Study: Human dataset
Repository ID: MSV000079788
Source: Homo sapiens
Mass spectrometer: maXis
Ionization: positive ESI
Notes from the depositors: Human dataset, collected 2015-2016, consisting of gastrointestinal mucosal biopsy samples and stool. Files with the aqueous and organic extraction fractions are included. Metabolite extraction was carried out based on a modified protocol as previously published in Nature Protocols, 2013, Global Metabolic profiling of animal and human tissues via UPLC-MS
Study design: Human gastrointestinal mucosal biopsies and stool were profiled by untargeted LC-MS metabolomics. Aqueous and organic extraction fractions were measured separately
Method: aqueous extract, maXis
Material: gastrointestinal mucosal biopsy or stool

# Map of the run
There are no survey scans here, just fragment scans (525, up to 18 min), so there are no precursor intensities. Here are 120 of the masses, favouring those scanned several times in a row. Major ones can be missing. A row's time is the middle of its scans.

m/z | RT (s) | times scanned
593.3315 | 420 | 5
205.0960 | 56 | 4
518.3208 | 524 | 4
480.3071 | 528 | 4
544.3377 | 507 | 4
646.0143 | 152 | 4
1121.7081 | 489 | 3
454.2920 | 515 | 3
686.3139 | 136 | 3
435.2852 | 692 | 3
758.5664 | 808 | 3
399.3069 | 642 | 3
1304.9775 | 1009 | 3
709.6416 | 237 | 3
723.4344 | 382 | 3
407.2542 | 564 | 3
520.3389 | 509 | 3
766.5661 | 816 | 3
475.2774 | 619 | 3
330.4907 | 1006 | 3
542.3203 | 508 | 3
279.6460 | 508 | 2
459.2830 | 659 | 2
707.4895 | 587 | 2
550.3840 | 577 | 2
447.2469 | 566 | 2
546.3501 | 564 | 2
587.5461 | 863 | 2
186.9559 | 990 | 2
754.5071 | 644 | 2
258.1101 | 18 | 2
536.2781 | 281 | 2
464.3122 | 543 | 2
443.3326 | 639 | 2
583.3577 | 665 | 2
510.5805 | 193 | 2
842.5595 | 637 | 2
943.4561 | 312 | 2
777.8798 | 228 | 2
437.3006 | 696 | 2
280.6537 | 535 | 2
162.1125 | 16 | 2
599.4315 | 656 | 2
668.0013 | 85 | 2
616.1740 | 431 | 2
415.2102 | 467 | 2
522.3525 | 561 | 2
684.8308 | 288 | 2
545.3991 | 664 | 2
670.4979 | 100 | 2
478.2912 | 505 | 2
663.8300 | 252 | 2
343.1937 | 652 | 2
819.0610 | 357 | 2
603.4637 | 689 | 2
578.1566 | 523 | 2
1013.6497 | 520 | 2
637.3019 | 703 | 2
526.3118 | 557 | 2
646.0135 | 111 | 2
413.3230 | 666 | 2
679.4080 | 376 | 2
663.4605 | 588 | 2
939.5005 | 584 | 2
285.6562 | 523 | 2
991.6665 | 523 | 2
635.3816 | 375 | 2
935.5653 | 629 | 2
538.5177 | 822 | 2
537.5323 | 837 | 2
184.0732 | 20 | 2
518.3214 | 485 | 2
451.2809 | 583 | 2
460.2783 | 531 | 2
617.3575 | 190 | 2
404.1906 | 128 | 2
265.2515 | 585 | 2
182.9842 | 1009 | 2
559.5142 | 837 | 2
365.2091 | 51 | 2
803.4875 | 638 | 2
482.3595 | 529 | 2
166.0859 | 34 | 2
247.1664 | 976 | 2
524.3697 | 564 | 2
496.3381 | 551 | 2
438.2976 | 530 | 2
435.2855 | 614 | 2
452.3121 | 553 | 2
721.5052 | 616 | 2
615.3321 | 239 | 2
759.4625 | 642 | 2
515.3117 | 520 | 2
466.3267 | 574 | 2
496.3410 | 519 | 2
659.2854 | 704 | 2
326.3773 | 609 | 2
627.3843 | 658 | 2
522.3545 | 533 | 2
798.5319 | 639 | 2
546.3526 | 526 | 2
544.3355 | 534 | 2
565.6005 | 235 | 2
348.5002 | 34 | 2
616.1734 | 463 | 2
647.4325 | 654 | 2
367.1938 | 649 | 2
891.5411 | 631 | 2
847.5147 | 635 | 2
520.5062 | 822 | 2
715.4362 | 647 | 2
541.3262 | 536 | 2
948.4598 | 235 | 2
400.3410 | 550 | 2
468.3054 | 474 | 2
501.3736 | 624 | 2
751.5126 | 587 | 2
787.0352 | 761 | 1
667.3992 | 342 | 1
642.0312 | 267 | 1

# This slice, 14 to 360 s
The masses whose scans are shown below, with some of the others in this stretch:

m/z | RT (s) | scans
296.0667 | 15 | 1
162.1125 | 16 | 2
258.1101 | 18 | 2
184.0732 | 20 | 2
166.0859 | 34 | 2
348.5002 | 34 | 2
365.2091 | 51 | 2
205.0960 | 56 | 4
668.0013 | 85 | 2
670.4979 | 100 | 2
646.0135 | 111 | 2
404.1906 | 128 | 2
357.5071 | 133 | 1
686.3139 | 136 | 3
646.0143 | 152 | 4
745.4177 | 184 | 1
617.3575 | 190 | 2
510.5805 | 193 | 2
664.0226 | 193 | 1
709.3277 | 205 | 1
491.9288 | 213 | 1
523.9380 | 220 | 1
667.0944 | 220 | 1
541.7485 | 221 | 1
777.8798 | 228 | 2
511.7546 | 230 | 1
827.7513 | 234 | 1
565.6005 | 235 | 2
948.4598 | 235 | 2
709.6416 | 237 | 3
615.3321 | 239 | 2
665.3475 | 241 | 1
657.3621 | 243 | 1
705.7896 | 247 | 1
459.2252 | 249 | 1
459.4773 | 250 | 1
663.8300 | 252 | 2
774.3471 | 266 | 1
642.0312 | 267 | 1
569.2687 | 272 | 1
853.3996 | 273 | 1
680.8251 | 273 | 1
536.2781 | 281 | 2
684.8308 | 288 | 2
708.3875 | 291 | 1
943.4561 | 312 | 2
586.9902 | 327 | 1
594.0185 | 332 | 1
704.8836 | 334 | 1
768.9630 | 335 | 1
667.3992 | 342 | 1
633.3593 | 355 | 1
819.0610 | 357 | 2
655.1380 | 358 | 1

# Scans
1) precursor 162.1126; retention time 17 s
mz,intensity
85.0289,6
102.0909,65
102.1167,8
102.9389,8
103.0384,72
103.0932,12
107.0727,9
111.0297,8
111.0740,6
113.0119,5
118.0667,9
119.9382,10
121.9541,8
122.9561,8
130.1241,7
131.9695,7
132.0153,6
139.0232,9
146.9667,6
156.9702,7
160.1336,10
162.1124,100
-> Ion formula C7H16NO3+; adduct and structure open. (p = 0.96).
Annotated peaks:
  85.0289 = C4H5O2+
  102.0909 = C5H12NO+ (C2H4O2 lost)
  103.0384 = C4H7O3+ (C3H9N lost)
  162.1124 = C7H16NO3+ (precursor)

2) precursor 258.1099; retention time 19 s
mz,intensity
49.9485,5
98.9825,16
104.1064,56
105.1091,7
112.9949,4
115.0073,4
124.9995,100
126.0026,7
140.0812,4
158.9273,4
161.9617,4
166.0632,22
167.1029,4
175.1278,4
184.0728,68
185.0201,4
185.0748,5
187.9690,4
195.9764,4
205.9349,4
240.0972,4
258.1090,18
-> [M+H]+ of C8H20NO6P. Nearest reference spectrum Glycero-3-phosphocholine, C[N+](C)(C)CCOP(=O)([O-])OCC(O)CO; the fit is partial, so an isomer is as likely. Belongs to Lipids and lipid-like molecules > Glycerophospholipids.
Annotated peaks:
  104.1064 = C5H14NO+
  124.9995 = C2H6O4P+
  166.0632 = C5H13NO3P+ (C3H8O3 lost)
  184.0728 = C5H15NO4P+ (C3H6O2 lost)
  240.0972 = C8H19NO5P+ (H2O lost)
  258.1090 = C8H21NO6P+ (precursor)

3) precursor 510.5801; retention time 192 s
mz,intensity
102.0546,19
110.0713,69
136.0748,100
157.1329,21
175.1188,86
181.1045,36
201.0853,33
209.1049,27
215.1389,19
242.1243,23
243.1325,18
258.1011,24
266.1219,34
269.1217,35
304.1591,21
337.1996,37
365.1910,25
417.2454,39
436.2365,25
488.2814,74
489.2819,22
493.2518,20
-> Low-mass fragments fit 102.0546 C4H8NO2+.

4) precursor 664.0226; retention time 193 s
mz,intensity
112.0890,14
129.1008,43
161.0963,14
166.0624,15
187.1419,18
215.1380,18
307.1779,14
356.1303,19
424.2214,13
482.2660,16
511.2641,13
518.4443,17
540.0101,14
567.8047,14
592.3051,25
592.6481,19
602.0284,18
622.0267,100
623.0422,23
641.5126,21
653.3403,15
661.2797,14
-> Unknown.

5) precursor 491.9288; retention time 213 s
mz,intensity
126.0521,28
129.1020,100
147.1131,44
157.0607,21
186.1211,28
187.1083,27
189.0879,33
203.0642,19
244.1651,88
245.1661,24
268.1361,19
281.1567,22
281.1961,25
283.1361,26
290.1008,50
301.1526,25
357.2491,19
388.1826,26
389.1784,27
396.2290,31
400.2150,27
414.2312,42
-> No confident match or formula.

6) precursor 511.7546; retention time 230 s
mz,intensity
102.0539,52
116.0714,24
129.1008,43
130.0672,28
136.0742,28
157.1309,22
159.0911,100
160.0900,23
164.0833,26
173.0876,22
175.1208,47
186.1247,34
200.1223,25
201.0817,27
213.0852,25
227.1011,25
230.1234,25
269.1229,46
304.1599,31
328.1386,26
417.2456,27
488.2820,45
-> Low-mass fragments fit 116.0714 C5H10NO2+, 102.0539 C4H8NO2+.

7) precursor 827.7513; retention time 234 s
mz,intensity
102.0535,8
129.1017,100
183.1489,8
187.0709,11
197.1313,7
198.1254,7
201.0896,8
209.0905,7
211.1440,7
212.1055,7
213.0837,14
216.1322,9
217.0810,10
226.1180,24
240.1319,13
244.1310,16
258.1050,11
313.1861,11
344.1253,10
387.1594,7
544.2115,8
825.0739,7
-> Low-mass fragments fit 102.0535 C4H8NO2+.

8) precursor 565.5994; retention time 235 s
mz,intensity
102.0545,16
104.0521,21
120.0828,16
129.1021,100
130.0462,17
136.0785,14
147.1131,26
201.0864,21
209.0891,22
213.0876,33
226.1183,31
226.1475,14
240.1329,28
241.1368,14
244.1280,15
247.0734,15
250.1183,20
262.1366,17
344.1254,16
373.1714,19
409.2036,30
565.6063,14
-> Low-mass fragments fit 102.0545 C4H8NO2+.

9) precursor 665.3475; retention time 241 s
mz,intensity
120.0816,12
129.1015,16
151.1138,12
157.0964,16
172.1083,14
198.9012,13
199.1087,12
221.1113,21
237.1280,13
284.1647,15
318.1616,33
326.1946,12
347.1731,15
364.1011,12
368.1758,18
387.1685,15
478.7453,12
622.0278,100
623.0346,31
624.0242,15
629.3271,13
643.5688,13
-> Ion C31H49N6O10+, likely [M+H]+ of C31H48N6O10; structure open. (p = 0.89). Class: Polypeptides. This scan alone may not settle the call.
Annotated peaks:
  120.0816 = C8H10N+
  129.1015 = C6H13N2O+
  157.0964 = C7H13N2O2+
  172.1083 = C7H14N3O2+
  199.1087 = C9H15N2O3+
  284.1647 = C18H22NO2+
  368.1758 = C12H26N5O8+
  629.3271 = C31H45N6O8+ (2 H2O lost)

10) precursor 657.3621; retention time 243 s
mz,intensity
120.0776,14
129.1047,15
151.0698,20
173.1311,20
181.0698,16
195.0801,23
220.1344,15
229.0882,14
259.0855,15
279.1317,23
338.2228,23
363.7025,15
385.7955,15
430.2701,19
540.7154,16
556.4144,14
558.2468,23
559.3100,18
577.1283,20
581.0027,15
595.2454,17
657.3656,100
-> Tentative composition C28H58NaO15+. This ion alone may not settle the call. Some main peaks are unassigned, so the spectrum may be mixed.

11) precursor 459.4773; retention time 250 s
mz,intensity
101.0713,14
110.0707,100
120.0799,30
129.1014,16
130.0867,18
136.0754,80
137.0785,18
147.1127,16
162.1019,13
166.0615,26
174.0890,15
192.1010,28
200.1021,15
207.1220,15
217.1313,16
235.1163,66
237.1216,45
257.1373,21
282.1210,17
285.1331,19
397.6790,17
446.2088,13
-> Low-mass fragments fit 130.0867 C6H12NO2+, 101.0713 C4H9N2O+.

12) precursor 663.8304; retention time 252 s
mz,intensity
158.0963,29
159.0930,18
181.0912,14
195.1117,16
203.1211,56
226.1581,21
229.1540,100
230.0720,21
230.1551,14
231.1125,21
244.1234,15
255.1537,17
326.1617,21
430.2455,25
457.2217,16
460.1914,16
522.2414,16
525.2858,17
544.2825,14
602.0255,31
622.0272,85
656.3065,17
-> Low-mass fragments fit 158.0963 C11H12N+.

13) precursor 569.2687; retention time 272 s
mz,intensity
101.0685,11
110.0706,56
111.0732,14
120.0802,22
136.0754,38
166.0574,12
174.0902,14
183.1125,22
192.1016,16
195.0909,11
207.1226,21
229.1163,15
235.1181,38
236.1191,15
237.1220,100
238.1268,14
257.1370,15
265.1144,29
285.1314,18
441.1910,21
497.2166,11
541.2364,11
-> Losses from the precursor: C2H4 to 541.2364. Low-mass fragments fit 120.0802 C8H10N+. Often a marker: 120.0802 (phenylalanine immonium); isomers are possible.

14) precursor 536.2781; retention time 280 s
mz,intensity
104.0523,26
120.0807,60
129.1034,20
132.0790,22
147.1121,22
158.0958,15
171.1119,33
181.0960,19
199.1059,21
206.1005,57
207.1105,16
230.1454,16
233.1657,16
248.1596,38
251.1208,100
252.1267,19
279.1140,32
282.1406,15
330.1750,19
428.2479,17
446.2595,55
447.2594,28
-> Low-mass fragments fit 158.0958 C11H12N+, 120.0807 C8H10N+. Often a marker: 120.0807 (phenylalanine immonium); isomers are possible.

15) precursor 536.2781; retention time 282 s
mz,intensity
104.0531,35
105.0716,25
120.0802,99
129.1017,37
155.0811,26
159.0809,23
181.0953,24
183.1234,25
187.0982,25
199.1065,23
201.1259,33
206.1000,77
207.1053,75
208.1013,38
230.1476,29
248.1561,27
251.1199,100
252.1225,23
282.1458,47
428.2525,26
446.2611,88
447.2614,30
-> Low-mass fragments fit 120.0802 C8H10N+. Often a marker: 120.0802 (phenylalanine immonium); isomers are possible.

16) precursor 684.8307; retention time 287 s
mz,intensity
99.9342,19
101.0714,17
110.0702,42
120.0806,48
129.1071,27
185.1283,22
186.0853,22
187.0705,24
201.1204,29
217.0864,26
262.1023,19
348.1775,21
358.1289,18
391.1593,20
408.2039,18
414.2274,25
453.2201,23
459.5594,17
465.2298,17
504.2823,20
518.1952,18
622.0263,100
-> Low-mass fragments fit 120.0806 C8H10N+, 101.0714 C4H9N2O+. Often a marker: 120.0806 (phenylalanine immonium); isomers are possible.

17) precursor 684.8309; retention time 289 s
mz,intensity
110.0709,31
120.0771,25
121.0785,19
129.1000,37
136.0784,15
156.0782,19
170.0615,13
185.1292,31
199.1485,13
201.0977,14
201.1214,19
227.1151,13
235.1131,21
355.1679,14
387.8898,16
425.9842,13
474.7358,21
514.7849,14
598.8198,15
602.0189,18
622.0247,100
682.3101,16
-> Unassigned.

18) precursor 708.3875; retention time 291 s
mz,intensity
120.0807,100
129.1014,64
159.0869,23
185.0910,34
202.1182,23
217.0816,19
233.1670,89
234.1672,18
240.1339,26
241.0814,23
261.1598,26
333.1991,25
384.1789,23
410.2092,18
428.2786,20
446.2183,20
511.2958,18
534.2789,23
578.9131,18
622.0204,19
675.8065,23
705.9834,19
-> Low-mass fragments fit 120.0807 C8H10N+. Often a marker: 120.0807 (phenylalanine immonium); isomers are possible.

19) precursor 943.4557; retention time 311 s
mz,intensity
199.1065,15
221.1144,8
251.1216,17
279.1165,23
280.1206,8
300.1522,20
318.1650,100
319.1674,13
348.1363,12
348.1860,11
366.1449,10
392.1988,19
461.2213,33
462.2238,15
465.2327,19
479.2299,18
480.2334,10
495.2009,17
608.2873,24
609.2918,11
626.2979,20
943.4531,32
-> Tentative composition C45H67N8O12S+. (p = 0.62)

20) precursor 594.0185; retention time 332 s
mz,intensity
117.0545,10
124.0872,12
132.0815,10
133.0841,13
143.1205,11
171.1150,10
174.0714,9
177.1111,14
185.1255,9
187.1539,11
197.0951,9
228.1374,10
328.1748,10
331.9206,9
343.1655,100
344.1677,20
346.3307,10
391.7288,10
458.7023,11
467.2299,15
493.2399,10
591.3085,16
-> Tentative composition C19H22BrN7NaO5S2+. (p = 0.66).
Annotated peaks:
  117.0545 = C5H9O3+
  124.0872 = C6H10N3+
  132.0815 = C9H10N+
  228.1374 = C15H18NO+
  328.1748 = C17H22N5O2+
  343.1655 = C18H20N6Na+

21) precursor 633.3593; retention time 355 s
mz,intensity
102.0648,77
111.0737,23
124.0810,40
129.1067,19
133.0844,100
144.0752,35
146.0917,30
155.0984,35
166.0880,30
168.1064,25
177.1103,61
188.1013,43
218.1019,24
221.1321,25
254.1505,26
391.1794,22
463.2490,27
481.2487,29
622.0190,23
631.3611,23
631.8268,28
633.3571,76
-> Low-mass fragments fit 144.0752 C5H10N3O2+, 102.0648 C3H8N3O+.

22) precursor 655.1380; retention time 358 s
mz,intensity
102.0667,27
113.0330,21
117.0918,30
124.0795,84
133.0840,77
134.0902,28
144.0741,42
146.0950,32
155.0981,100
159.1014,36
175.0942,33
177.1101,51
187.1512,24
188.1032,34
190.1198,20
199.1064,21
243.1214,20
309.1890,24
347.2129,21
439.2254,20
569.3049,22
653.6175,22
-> Low-mass fragments fit 117.0918 C6H13O2+, 113.0330 C4H5N2O2+.

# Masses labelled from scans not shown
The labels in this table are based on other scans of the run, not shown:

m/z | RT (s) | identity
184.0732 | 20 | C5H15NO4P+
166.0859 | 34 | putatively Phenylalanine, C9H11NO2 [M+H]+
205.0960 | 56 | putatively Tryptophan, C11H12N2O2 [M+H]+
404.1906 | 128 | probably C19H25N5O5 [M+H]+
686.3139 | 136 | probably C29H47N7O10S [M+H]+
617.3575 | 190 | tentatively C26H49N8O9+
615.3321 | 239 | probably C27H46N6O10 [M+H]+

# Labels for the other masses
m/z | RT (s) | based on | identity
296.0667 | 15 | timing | probably [M+K]+ of the molecule that gives 258.1101 (tentatively Glycero-3-phosphocholine or an isomer)
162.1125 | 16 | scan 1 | C7H16NO3+
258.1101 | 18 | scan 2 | tentatively Glycero-3-phosphocholine or an isomer, C8H20NO6P [M+H]+
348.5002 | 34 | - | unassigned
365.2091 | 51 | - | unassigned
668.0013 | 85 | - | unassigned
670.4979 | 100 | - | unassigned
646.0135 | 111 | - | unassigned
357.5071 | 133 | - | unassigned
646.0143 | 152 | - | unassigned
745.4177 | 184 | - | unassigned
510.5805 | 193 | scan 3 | unassigned
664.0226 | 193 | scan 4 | unassigned
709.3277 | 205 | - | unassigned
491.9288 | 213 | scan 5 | unassigned
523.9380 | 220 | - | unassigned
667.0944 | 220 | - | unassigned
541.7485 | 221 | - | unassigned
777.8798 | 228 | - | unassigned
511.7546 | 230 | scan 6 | unassigned
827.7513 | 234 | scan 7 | unassigned
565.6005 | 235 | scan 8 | unassigned
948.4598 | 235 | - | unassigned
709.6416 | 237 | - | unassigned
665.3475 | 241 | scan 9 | probably C31H48N6O10 [M+H]+
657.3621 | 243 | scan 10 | tentatively C28H58NaO15+ (the spectrum may be mixed)
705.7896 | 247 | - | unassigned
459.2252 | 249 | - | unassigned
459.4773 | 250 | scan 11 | unassigned
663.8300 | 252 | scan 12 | unassigned
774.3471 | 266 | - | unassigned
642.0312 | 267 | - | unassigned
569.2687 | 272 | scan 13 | unassigned
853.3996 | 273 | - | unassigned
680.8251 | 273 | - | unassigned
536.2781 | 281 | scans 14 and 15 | unassigned
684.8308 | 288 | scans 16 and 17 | unassigned
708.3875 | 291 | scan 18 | unassigned
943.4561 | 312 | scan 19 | tentatively C45H67N8O12S+
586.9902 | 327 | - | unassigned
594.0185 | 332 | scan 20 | tentatively C19H22BrN7NaO5S2+
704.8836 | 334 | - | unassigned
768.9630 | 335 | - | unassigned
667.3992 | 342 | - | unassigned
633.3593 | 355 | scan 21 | unassigned
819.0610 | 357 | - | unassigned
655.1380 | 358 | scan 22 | unassigned

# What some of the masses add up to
- At 18 s, 2 masses probably come from one molecule, tentatively Glycero-3-phosphocholine or an isomer (C8H20NO6P): 258.1101 [M+H]+ and 296.0667 [M+K]+.